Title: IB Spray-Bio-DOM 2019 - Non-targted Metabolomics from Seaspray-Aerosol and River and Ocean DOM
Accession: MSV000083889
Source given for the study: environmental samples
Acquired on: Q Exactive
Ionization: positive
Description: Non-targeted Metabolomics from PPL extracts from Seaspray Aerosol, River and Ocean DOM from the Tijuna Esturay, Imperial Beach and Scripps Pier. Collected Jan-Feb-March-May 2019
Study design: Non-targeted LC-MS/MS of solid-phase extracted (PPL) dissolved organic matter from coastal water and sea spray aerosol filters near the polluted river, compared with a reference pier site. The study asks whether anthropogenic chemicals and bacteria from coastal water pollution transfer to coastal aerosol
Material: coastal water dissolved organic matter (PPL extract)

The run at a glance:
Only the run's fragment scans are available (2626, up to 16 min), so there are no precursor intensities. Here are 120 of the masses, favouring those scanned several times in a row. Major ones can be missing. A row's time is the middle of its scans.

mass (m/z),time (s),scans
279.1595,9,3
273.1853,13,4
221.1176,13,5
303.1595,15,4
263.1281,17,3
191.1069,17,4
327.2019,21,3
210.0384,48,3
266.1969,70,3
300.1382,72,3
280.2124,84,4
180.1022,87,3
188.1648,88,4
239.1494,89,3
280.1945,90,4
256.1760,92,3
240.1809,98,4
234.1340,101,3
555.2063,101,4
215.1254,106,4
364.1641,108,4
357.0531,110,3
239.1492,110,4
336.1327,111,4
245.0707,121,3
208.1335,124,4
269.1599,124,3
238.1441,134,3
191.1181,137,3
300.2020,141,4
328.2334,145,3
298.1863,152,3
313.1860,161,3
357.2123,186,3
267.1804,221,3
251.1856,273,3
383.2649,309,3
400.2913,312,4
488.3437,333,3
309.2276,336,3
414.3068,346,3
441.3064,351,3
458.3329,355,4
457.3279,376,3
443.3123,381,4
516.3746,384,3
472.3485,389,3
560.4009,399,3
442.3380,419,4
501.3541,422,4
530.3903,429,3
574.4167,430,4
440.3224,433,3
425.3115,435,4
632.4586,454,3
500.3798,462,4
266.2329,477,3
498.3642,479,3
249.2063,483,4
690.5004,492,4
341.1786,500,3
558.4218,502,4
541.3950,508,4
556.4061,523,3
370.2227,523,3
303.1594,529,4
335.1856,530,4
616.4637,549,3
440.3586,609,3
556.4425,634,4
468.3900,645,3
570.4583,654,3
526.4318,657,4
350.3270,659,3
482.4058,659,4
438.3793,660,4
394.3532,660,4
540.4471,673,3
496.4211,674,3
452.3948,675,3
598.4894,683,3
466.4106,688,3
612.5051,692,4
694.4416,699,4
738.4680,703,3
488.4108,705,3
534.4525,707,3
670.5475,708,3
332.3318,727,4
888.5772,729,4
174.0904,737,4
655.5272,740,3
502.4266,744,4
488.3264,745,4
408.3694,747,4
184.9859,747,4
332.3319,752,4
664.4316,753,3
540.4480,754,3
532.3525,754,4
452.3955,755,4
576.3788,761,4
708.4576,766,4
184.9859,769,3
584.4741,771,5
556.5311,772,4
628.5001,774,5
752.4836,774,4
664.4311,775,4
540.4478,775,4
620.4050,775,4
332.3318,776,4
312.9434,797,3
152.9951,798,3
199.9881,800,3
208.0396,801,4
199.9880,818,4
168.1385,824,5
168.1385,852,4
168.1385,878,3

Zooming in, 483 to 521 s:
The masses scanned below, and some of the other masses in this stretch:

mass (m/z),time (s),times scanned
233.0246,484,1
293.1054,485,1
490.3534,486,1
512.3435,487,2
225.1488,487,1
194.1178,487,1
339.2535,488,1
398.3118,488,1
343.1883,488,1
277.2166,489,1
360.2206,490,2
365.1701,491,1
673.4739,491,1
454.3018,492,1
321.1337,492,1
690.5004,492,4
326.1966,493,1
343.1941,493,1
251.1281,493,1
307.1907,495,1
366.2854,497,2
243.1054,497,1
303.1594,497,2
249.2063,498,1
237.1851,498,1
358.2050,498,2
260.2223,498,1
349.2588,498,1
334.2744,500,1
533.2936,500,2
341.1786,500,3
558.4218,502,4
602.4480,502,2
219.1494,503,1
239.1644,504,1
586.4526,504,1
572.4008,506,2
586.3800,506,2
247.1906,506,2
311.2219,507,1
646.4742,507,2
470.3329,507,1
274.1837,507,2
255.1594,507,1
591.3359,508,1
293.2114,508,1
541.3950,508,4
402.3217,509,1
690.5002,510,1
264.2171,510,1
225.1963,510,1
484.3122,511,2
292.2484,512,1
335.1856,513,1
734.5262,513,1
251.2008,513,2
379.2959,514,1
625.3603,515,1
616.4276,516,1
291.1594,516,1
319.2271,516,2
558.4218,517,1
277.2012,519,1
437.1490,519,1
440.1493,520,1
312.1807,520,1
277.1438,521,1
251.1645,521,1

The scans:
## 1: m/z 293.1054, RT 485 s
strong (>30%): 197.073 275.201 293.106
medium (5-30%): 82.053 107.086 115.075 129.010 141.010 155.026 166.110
Climbazole, CC(C)(C)C(=O)C(Oc1ccc(Cl)cc1)n1ccnc1 or a close isomer (C15H17ClN2O2, [M+H]+).
Ranked candidates for C15H17ClN2O2 [M+H]+: Climbazole, CC(C)(C)C(=O)C(Oc1ccc(Cl)cc1)n1ccnc1 49% | none of these 51%
Peak assignments: 107.086 C8H11+ (C7H7ClN2O2 lost) | 115.075 C6H11O2+ (C9H7ClN2 lost) | 129.010 C6H6ClO+ (C9H12N2O lost) | 141.010 C7H6ClO+ (C8H12N2O lost) | 155.026 C8H8ClO+ (C7H10N2O lost) | 197.073 C11H14ClO+ (C4H4N2O lost) | 293.106 C15H18ClN2O2+ precursor

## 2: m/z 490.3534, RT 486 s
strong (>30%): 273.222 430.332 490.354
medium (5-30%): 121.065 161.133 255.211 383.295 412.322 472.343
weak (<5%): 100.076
Ion formula C29H48NO5+; adduct and structure open. Class: Steroids and steroid derivatives.
Peak assignments: 100.076 C5H10NO+ | 121.065 C8H9O+ | 161.133 C12H17+ | 255.211 C19H27+ | 273.222 C19H29O+ | 383.295 C26H39O2+ (C3H9NO3 lost) | 412.322 C27H42NO2+ (C2H6O3 lost) | 430.332 C27H44NO3+ (C2H4O2 lost) | 472.343 C29H46NO4+ (H2O lost) | 490.354 C29H48NO5+ precursor

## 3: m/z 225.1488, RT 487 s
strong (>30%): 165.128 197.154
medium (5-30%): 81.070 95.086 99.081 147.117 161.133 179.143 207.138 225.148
Ion formula C13H21O3+; adduct and structure open.
Peak assignments: 81.070 C6H9+ (C7H12O3 lost) | 95.086 C7H11+ (C6H10O3 lost) | 99.081 C6H11O+ (C7H10O2 lost) | 147.117 C11H15+ (C2H6O3 lost) | 161.133 C12H17+ (CH2O2 + H2O lost) | 165.128 C11H17O+ (C2H4O2 lost) | 179.143 C12H19O+ (CH2O2 lost) | 197.154 C12H21O2+ (CO lost) | 207.138 C13H19O2+ (H2O lost) | 225.148 C13H21O3+ precursor

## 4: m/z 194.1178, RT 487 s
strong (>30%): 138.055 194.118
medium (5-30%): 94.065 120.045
Ion C11H16NO2+, likely [M+H]+ of C11H15NO2; structure open. Class: Benzene and substituted derivatives.
Ranked candidates for C11H15NO2 [M+H]+: Butyl 4-aminobenzoate, CCCCOC(=O)c1ccc(N)cc1 43% | 4-(Butylamino)benzoic acid, CCCCNc1ccc(C(=O)O)cc1 11% | none of these 46%
Peak assignments: 94.065 C6H8N+ (C5H8O2 lost) | 120.045 C7H6NO+ (C4H10O lost) | 138.055 C7H8NO2+ (C4H8 lost) | 194.118 C11H16NO2+ precursor

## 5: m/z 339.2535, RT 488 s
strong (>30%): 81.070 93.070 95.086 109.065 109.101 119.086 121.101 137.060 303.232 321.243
Ion C20H35O4+, likely [M+H]+ of C20H34O4; structure open.
Peak assignments: 81.070 C6H9+ | 93.070 C7H9+ | 95.086 C7H11+ | 109.065 C7H9O+ | 109.101 C8H13+ | 119.086 C9H11+ | 121.101 C9H13+ | 137.060 C8H9O2+ | 303.232 C20H31O2+ (2 H2O lost) | 321.243 C20H33O3+ (H2O lost)

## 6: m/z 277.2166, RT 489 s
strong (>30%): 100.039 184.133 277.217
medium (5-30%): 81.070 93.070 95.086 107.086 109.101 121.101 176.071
Ion formula C18H29O2+; adduct and structure open.

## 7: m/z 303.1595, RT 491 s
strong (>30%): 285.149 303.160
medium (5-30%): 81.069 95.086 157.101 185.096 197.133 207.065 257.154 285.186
Ion formula C18H23O4+; adduct and structure open.
Peak assignments: 81.069 C6H9+ | 95.086 C7H11+ | 157.101 C12H13+ (C6H10O4 lost) | 185.096 C13H13O+ (C5H10O3 lost) | 197.133 C15H17+ (C3H6O4 lost) | 207.065 C11H11O4+ (C7H12 lost) | 257.154 C17H21O2+ (CH2O2 lost) | 285.149 C18H21O3+ (H2O lost) | 303.160 C18H23O4+ precursor

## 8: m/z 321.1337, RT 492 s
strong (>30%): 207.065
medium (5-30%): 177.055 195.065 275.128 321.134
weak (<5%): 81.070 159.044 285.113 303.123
Level 2: mycophenolic acid | C17H20O6 | [M+H]+ | COc1c(C)c2c(c(O)c1CC=C(C)CCC(=O)O)C(=O)OC2. Class: Organoheterocyclic compounds > Isocoumarans.
Peak assignments: 81.070 C6H9+ | 159.044 C10H7O2+ (C7H14O4 lost) | 177.055 C10H9O3+ (C7H12O3 lost) | 195.065 C10H11O4+ (*c1c(O)c2c(c(C)c1OC)COC2=O) | 207.065 C11H11O4+ (*Cc1c(O)c2c(c(C)c1OC)COC2=O) | 275.128 C16H19O4+ (CH2O2 lost) | 285.113 C17H17O4+ (2 H2O lost) | 303.123 C17H19O5+ (H2O lost) | 321.134 C17H21O6+ precursor

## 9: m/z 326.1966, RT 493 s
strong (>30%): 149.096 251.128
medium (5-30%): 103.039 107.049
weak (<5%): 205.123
Best ion formula, uncertain: C17H28NO5+.
Peak assignments: 103.039 C4H7O3+ | 107.049 C7H7O+ | 149.096 C10H13O+ (C7H15NO4 lost) | 251.128 C14H19O4+ (C3H9NO lost)

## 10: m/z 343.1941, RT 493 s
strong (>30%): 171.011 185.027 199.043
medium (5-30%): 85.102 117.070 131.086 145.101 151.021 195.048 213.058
Ion C18H31O4S+, likely [M+H]+ of C18H30O4S; structure open.
Ranked candidates for C18H30O4S [M+H]+: O=S(=O)(O)c1ccc(CCCCCCCCCCCCO)cc1 (in silico) 13% | none of these 87%
Peak assignments: 117.070 C9H9+ | 131.086 C10H11+ | 145.101 C11H13+ | 151.021 C8H7OS+ | 171.011 C7H7O3S+ (C11H24O lost) | 185.027 C8H9O3S+ (C10H22O lost) | 199.043 C9H11O3S+ (C9H20O lost) | 213.058 C10H13O3S+ (C8H18O lost)

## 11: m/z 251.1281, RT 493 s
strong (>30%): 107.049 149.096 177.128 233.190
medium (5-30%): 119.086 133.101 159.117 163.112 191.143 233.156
Ion formula C14H19O4+; adduct and structure open.
Peak assignments: 107.049 C7H7O+ (C7H12O3 lost) | 119.086 C9H11+ (C5H8O4 lost) | 133.101 C10H13+ (C4H6O4 lost) | 149.096 C10H13O+ (C4H6O3 lost) | 159.117 C12H15+ (C2H4O4 lost) | 163.112 C11H15O+ (C3H4O3 lost) | 177.128 C12H17O+ (C2H2O3 lost)

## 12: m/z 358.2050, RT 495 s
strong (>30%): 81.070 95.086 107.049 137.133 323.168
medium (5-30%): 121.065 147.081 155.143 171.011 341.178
Ion formula C18H32NO4S+; adduct and structure open.
Peak assignments: 81.070 C6H9+ | 95.086 C7H11+ | 107.049 C7H7O+ | 121.065 C8H9O+ | 137.133 C10H17+ | 147.081 C10H11O+ | 155.143 C10H19O+ | 171.011 C7H7O3S+ (C11H25NO lost) | 323.168 C18H27O3S+ (H2O + NH3 lost) | 341.178 C18H29O4S+ (NH3 lost)

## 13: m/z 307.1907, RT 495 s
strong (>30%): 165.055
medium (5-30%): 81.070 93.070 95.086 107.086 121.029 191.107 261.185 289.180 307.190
Ion formula C18H27O4+; adduct and structure open.
Peak assignments: 81.070 C6H9+ | 93.070 C7H9+ | 95.086 C7H11+ | 107.086 C8H11+ | 121.029 C7H5O2+ (C11H22O2 lost) | 165.055 C9H9O3+ (C9H18O lost) | 191.107 C12H15O2+ (C6H12O2 lost) | 261.185 C17H25O2+ (CH2O2 lost) | 289.180 C18H25O3+ (H2O lost) | 307.190 C18H27O4+ precursor

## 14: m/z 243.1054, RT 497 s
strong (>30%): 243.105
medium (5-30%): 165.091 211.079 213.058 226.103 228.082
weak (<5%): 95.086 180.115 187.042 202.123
Best ion formula, uncertain: C12H19O3S+.
Peak assignments: 95.086 C7H11+ (C5H8O3S lost) | 165.091 C10H13O2+ (C2H6OS lost) | 180.115 C11H16O2+• | 187.042 C8H11O3S+ (C4H8 lost) | 211.079 C11H15O2S+ (CH4O lost) | 213.058 C10H13O3S+ (C2H6 lost) | 226.103 C12H18O2S+• | 228.082 C11H16O3S+• | 243.105 C12H19O3S+ precursor

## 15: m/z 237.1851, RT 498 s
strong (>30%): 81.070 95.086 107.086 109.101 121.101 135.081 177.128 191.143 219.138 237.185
Ion formula C15H25O2+; adduct and structure open.
Peak assignments: 81.070 C6H9+ (C9H16O2 lost) | 95.086 C7H11+ (C8H14O2 lost) | 107.086 C8H11+ (C7H14O2 lost) | 109.101 C8H13+ (C7H12O2 lost) | 121.101 C9H13+ (C6H12O2 lost) | 135.081 C9H11O+ (C6H14O lost) | 177.128 C12H17O+ (C3H8O lost) | 191.143 C13H19O+ (C2H6O lost) | 237.185 C15H25O2+ precursor

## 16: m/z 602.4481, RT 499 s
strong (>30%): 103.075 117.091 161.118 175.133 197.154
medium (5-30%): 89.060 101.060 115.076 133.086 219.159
Ion C29H64NO11+, likely [M+NH4]+ of C29H60O11; structure open.
Peak assignments: 89.060 C4H9O2+ | 101.060 C5H9O2+ | 103.075 C5H11O2+ | 115.076 C6H11O2+ | 117.091 C6H13O2+ | 133.086 C6H13O3+ | 161.118 C8H17O3+ | 175.133 C9H19O3+ | 197.154 C12H21O2+ | 219.159 C11H23O4+

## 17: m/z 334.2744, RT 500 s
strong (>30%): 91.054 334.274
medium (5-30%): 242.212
Ion C21H36NO2+, likely [M]+ of C21H36NO2; structure open. Class: Benzene and substituted derivatives.
Ranked candidates for C21H36NO2 [M]+: C[N+](C)(CCCCCCCCCCCC(=O)O)Cc1ccccc1 (in silico) 19% | benzyl-(2-decoxy-2-oxoethyl)-dimethylazanium, CCCCCCCCCCOC(=O)C[N+](C)(C)Cc1ccccc1 5% | none of these 76%
Peak assignments: 91.054 C7H7+ | 242.212 C14H28NO2+ (C7H8 lost) | 334.274 C21H36NO2+ precursor

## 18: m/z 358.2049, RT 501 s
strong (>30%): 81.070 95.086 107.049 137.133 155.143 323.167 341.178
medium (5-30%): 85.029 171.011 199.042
Ion formula C18H32NO4S+; adduct and structure open.
Peak assignments: 81.070 C6H9+ | 85.029 C4H5O2+ | 95.086 C7H11+ | 107.049 C7H7O+ | 137.133 C10H17+ | 155.143 C10H19O+ | 171.011 C7H7O3S+ (C11H25NO lost) | 199.042 C9H11O3S+ (C9H21NO lost) | 323.167 C18H27O3S+ (H2O + NH3 lost) | 341.178 C18H29O4S+ (NH3 lost)

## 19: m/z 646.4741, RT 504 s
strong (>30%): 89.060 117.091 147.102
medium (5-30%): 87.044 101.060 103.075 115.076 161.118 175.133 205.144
Ion C31H68NO12+, likely [M+NH4]+ of C31H64O12; structure open.
Ranked candidates for C31H64O12 [M+NH4]+: CC(CO)OCC(C)OCC(C)OCC(C)OCC(C)OCC(C)OCC(C)OCC(C)OCC(C)OCCOCCO (in silico) 13% | COCC(O)COC(C)COC(C)COC(C)COC(C)COC(C)COC(C)COC(C)COC(C)COC(C)CO 6% | CC(O)COC(C)COC(C)COC(C)COC(C)COC(C)COC(C)COC(C)COC(C)COCCOCCO (in silico) 3% | none of these 78%
Peak assignments: 87.044 C4H7O2+ | 89.060 C4H9O2+ | 101.060 C5H9O2+ | 103.075 C5H11O2+ | 115.076 C6H11O2+ | 117.091 C6H13O2+ | 147.102 C7H15O3+ | 161.118 C8H17O3+ | 175.133 C9H19O3+ | 205.144 C10H21O4+

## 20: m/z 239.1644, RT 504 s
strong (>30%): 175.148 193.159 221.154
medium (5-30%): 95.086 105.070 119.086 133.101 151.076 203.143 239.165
Putatively 3,4-Dimethyl-5-pentyl-2-furanpropanoic acid (C14H22O3, [M+H]+): CCCCCc1oc(CCC(=O)O)c(C)c1C. Belongs to Lipids and lipid-like molecules > Fatty Acyls.
Peak assignments: 95.086 C7H11+ (C7H12O3 lost) | 105.070 C8H9+ (C6H14O3 lost) | 119.086 C9H11+ (C5H12O3 lost) | 133.101 C10H13+ (C4H10O3 lost) | 151.076 C9H11O2+ (C5H12O lost) | 175.148 C13H19+ (CH2O2 + H2O lost) | 193.159 C13H21O+ (CH2O2 lost) | 203.143 C14H19O+ (2 H2O lost) | 221.154 C14H21O2+ (H2O lost) | 239.165 C14H23O3+ precursor

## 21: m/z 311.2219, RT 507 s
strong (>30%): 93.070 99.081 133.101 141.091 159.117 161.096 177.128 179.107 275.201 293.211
Ion formula C18H31O4+; adduct and structure open.
Peak assignments: 93.070 C7H9+ | 99.081 C6H11O+ | 133.101 C10H13+ (C8H18O4 lost) | 141.091 C8H13O2+ (C10H18O2 lost) | 159.117 C12H15+ | 161.096 C11H13O+ | 177.128 C12H17O+ (C6H14O3 lost) | 179.107 C11H15O2+ (C7H16O2 lost) | 275.201 C18H27O2+ (2 H2O lost) | 293.211 C18H29O3+ (H2O lost)

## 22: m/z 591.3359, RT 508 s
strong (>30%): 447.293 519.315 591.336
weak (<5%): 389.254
Best ion formula, uncertain: C27H52NaO12+.
Peak assignments: 447.293 C21H44NaO8+ (C6H8O4 lost) | 519.315 C24H48NaO10+ (C3H4O2 lost) | 591.336 C27H52NaO12+ precursor

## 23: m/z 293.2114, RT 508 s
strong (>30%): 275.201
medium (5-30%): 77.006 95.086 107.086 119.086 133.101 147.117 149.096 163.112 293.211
Ion formula C18H29O3+; adduct and structure open. Class: Fatty Acyls.
Peak assignments: 95.086 C7H11+ (C11H18O3 lost) | 107.086 C8H11+ (C10H18O3 lost) | 119.086 C9H11+ (C9H18O3 lost) | 133.101 C10H13+ (C8H16O3 lost) | 147.117 C11H15+ (C7H14O3 lost) | 149.096 C10H13O+ (C8H16O2 lost) | 163.112 C11H15O+ (C7H14O2 lost) | 275.201 C18H27O2+ (H2O lost) | 293.211 C18H29O3+ precursor

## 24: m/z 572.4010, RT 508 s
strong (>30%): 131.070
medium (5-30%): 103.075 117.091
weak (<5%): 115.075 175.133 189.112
Ion C27H58NO11+, likely [M+NH4]+ of C27H54O11; structure open. Class: Organooxygen compounds.
Ranked candidates for C27H54O11 [M+NH4]+: CC(O)COC(C)COC(C)COC(C)COC(C)COC(C)COC(C)COC(C)COC(C)C(=O)O (in silico) 21% | CC(O)COC(C)COC(C)COC(C)C(=O)OC(C)COC(C)COC(C)COC(C)COC(C)CO 6% | CC(O)COC(C)COC(C)COC(C)COC(C)COC(C)COC(C)COC(C)COCCC(=O)O 4% | none of these 69%
Peak assignments: 103.075 C5H11O2+ | 117.091 C6H13O2+ | 131.070 C6H11O3+ | 175.133 C9H19O3+ | 189.112 C9H17O4+

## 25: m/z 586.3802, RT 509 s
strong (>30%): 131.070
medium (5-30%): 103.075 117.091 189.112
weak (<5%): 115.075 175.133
Ion C27H56NO12+, likely [M+NH4]+ of C27H52O12; structure open. Class: Carboxylic acids and derivatives.
Peak assignments: 103.075 C5H11O2+ | 117.091 C6H13O2+ | 131.070 C6H11O3+ | 175.133 C9H19O3+ | 189.112 C9H17O4+

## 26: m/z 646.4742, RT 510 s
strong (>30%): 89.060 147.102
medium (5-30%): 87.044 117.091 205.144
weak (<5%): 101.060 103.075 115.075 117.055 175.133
Ion C31H68NO12+, likely [M+NH4]+ of C31H64O12; structure open.
Ranked candidates for C31H64O12 [M+NH4]+: CC(CO)OCC(C)OCC(C)OCC(C)OCC(C)OCC(C)OCC(C)OCC(C)OCC(C)OCCOCCO (in silico) 13% | COCC(O)COC(C)COC(C)COC(C)COC(C)COC(C)COC(C)COC(C)COC(C)COC(C)CO 6% | CC(O)COC(C)COC(C)COC(C)COC(C)COC(C)COC(C)COC(C)COC(C)COCCOCCO (in silico) 3% | none of these 78%
Peak assignments: 87.044 C4H7O2+ | 89.060 C4H9O2+ | 117.055 C5H9O3+ | 117.091 C6H13O2+ | 147.102 C7H15O3+ | 205.144 C10H21O4+

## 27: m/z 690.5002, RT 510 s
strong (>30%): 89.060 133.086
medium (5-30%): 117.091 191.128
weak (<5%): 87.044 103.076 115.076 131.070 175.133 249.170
Ion C33H72NO13+, likely [M+NH4]+ of C33H68O13; structure open. Class: Organooxygen compounds.
Peak assignments: 87.044 C4H7O2+ | 89.060 C4H9O2+ | 103.076 C5H11O2+ | 117.091 C6H13O2+ | 133.086 C6H13O3+ | 191.128 C9H19O4+

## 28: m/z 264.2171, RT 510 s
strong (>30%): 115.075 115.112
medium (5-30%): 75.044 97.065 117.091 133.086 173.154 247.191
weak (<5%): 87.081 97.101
Ion C13H30NO4+, likely [M+NH4]+ of C13H26O4; structure open.
Peak assignments: 75.044 C3H7O2+ (C10H23NO2 lost) | 97.065 C6H9O+ | 97.101 C7H13+ | 115.075 C6H11O2+ | 115.112 C7H15O+ (C6H15NO3 lost) | 117.091 C6H13O2+ (C7H17NO2 lost) | 133.086 C6H13O3+ (C7H17NO lost) | 173.154 C10H21O2+ (C3H9NO2 lost) | 247.191 C13H27O4+ (NH3 lost)

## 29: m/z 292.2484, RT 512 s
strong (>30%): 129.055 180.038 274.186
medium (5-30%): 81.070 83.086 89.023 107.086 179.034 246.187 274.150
Low-mass fragments fit 89.023 C3H5O3+, 83.086 C6H11+, 81.070 C6H9+.

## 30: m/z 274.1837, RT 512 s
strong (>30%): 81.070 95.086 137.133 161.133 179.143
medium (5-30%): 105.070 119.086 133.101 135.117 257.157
Ion formula C14H28NO2S+; adduct and structure open.
Peak assignments: 81.070 C6H9+ (C8H19NO2S lost) | 95.086 C7H11+ (C7H17NO2S lost) | 105.070 C8H9+ | 119.086 C9H11+ | 133.101 C10H13+ | 135.117 C10H15+ | 137.133 C10H17+ (C4H11NO2S lost) | 161.133 C12H17+ | 179.143 C12H19O+ | 257.157 C14H25O2S+ (NH3 lost)

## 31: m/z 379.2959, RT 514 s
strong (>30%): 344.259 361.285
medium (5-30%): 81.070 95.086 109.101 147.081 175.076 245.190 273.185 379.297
Ion C22H39N2O3+, likely [M+H]+ of C22H38N2O3; structure open.
Peak assignments: 81.070 C6H9+ | 95.086 C7H11+ | 109.101 C8H13+ | 147.081 C10H11O+ | 175.076 C11H11O2+ | 245.190 C17H25O+ (C5H14N2O2 lost) | 344.259 C22H34NO2+ (H2O + NH3 lost) | 361.285 C22H37N2O2+ (H2O lost) | 379.297 C22H39N2O3+ precursor

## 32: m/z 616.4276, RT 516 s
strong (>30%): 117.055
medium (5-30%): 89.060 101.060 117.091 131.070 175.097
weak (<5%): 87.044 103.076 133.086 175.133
Ion C29H62NO12+, likely [M+NH4]+ of C29H58O12; structure open.
Ranked candidates for C29H58O12 [M+NH4]+: CC(O)COC(C)COC(C)COC(C)COC(C)COC(C)COC(C)COC(C)COC(C)COCC(=O)O (in silico) 9% | CC(CO)OCC(C)OCC(C)OCC(C)OCC(C)OCC(C)OCC(C)OCC(C)OCC(C)OCC(=O)O (in silico) 4% | none of these 87%
Peak assignments: 89.060 C4H9O2+ | 101.060 C5H9O2+ | 117.055 C5H9O3+ | 117.091 C6H13O2+ | 131.070 C6H11O3+ | 175.097 C8H15O4+ | 175.133 C9H19O3+

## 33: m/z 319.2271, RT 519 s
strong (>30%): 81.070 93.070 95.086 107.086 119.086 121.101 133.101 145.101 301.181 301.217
Ion formula C20H31O3+; adduct and structure open.
Peak assignments: 81.070 C6H9+ | 93.070 C7H9+ | 95.086 C7H11+ | 107.086 C8H11+ | 119.086 C9H11+ | 121.101 C9H13+ (C11H18O3 lost) | 133.101 C10H13+ (C10H18O3 lost) | 145.101 C11H13+ (C9H18O3 lost) | 301.217 C20H29O2+ (H2O lost)

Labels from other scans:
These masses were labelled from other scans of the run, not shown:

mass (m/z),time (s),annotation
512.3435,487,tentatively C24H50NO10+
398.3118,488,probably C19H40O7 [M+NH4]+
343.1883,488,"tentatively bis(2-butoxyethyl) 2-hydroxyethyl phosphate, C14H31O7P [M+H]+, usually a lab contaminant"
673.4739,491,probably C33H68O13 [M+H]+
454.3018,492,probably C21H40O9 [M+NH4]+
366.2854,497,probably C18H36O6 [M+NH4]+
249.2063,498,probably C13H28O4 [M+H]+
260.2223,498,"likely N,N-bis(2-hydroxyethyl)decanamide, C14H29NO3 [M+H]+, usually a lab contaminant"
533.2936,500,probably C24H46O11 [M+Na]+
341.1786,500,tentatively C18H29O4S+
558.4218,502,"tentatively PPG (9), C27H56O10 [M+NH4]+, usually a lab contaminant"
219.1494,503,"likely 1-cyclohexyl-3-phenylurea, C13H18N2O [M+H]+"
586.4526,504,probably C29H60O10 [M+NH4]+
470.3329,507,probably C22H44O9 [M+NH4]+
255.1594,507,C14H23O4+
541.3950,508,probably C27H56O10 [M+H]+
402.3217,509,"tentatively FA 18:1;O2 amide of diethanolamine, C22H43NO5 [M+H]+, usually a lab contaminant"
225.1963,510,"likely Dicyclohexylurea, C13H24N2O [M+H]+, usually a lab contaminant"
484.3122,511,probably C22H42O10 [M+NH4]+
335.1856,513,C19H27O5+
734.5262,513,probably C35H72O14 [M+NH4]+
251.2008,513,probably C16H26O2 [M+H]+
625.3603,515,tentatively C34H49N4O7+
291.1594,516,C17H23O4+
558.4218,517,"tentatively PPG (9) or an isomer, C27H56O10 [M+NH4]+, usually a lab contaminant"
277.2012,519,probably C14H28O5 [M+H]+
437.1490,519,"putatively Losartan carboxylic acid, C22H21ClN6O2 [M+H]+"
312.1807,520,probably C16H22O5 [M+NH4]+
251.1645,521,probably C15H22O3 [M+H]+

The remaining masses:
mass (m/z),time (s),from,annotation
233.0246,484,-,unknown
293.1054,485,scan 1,"Climbazole or an isomer, C15H17ClN2O2 [M+H]+"
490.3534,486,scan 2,C29H48NO5+
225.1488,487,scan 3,C13H21O3+
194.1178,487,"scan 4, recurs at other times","probably C11H15NO2 [M+H]+ (perhaps background, or a peak's tail)"
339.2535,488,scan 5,probably C20H34O4 [M+H]+
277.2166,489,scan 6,probably C18H29O2+
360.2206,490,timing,probably [M+NH4]+ of the molecule that gives 343.1941 (C18H30O4S)
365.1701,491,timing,"probably [M+Na]+ of the molecule that gives 343.1883 (tentatively bis(2-butoxyethyl) 2-hydroxyethyl phosphate), usually a lab contaminant"
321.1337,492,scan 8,"putatively mycophenolic acid, C17H20O6 [M+H]+"
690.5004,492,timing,probably [M+NH4]+ of the molecule that gives 673.4739 (C33H68O13)
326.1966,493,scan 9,tentatively C17H28NO5+
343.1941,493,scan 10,probably C18H30O4S [M+H]+
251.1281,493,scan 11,C14H19O4+
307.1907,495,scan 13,C18H27O4+
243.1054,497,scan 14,tentatively C12H19O3S+
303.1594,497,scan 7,C18H23O4+
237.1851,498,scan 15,C15H25O2+
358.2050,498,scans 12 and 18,C18H32NO4S+
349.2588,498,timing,probably [M+H]+ of the molecule that gives 366.2854 (C18H36O6)
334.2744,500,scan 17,probably C21H36NO2 [M]+
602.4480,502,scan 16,probably C29H60O11 [M+NH4]+
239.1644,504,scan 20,"putatively 3,4-Dimethyl-5-pentyl-2-furanpropanoic acid, C14H22O3 [M+H]+"
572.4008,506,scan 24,probably C27H54O11 [M+NH4]+
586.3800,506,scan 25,probably C27H52O12 [M+NH4]+
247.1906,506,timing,probably [M+H]+ of the molecule that gives 264.2171 (C13H26O4)
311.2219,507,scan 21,C18H31O4+
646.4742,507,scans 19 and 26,probably C31H64O12 [M+NH4]+
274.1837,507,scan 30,C14H28NO2S+
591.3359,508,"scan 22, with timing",probably [M+Na]+ of the molecule that gives 586.3800 (C27H52O12)
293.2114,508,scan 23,C18H29O3+
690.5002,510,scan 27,probably C33H68O13 [M+NH4]+
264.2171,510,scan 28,probably C13H26O4 [M+NH4]+
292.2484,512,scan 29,unknown
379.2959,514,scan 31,probably C22H38N2O3 [M+H]+
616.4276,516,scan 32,probably C29H58O12 [M+NH4]+
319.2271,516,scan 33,C20H31O3+
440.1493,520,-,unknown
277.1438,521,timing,probably [M+H-H2O]+ of the molecule that gives 312.1807 (C16H22O5)

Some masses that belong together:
- At 488 s, 2 masses probably come from one molecule, tentatively bis(2-butoxyethyl) 2-hydroxyethyl phosphate (C14H31O7P), usually a lab contaminant: 343.1883 [M+H]+ and 365.1701 [M+Na]+.
- At 491 s, 2 masses probably come from one molecule, C33H68O13: 673.4739 [M+H]+ and 690.5004 [M+NH4]+.
- At 493 s, 2 masses probably come from one molecule, C18H30O4S: 343.1941 [M+H]+ and 360.2206 [M+NH4]+.
- At 497 s, 2 masses probably come from one molecule, C18H36O6: 366.2854 [M+NH4]+ and 349.2588 [M+H]+.
- At 506 s, 2 masses probably come from one molecule, C27H52O12: 586.3800 [M+NH4]+ and 591.3359 [M+Na]+.
- At 510 s, 2 masses probably come from one molecule, C13H26O4: 264.2171 [M+NH4]+ and 247.1906 [M+H]+.
- At 520 s, 2 masses probably come from one molecule, C16H22O5: 312.1807 [M+NH4]+ and 277.1438 [M+H-H2O]+.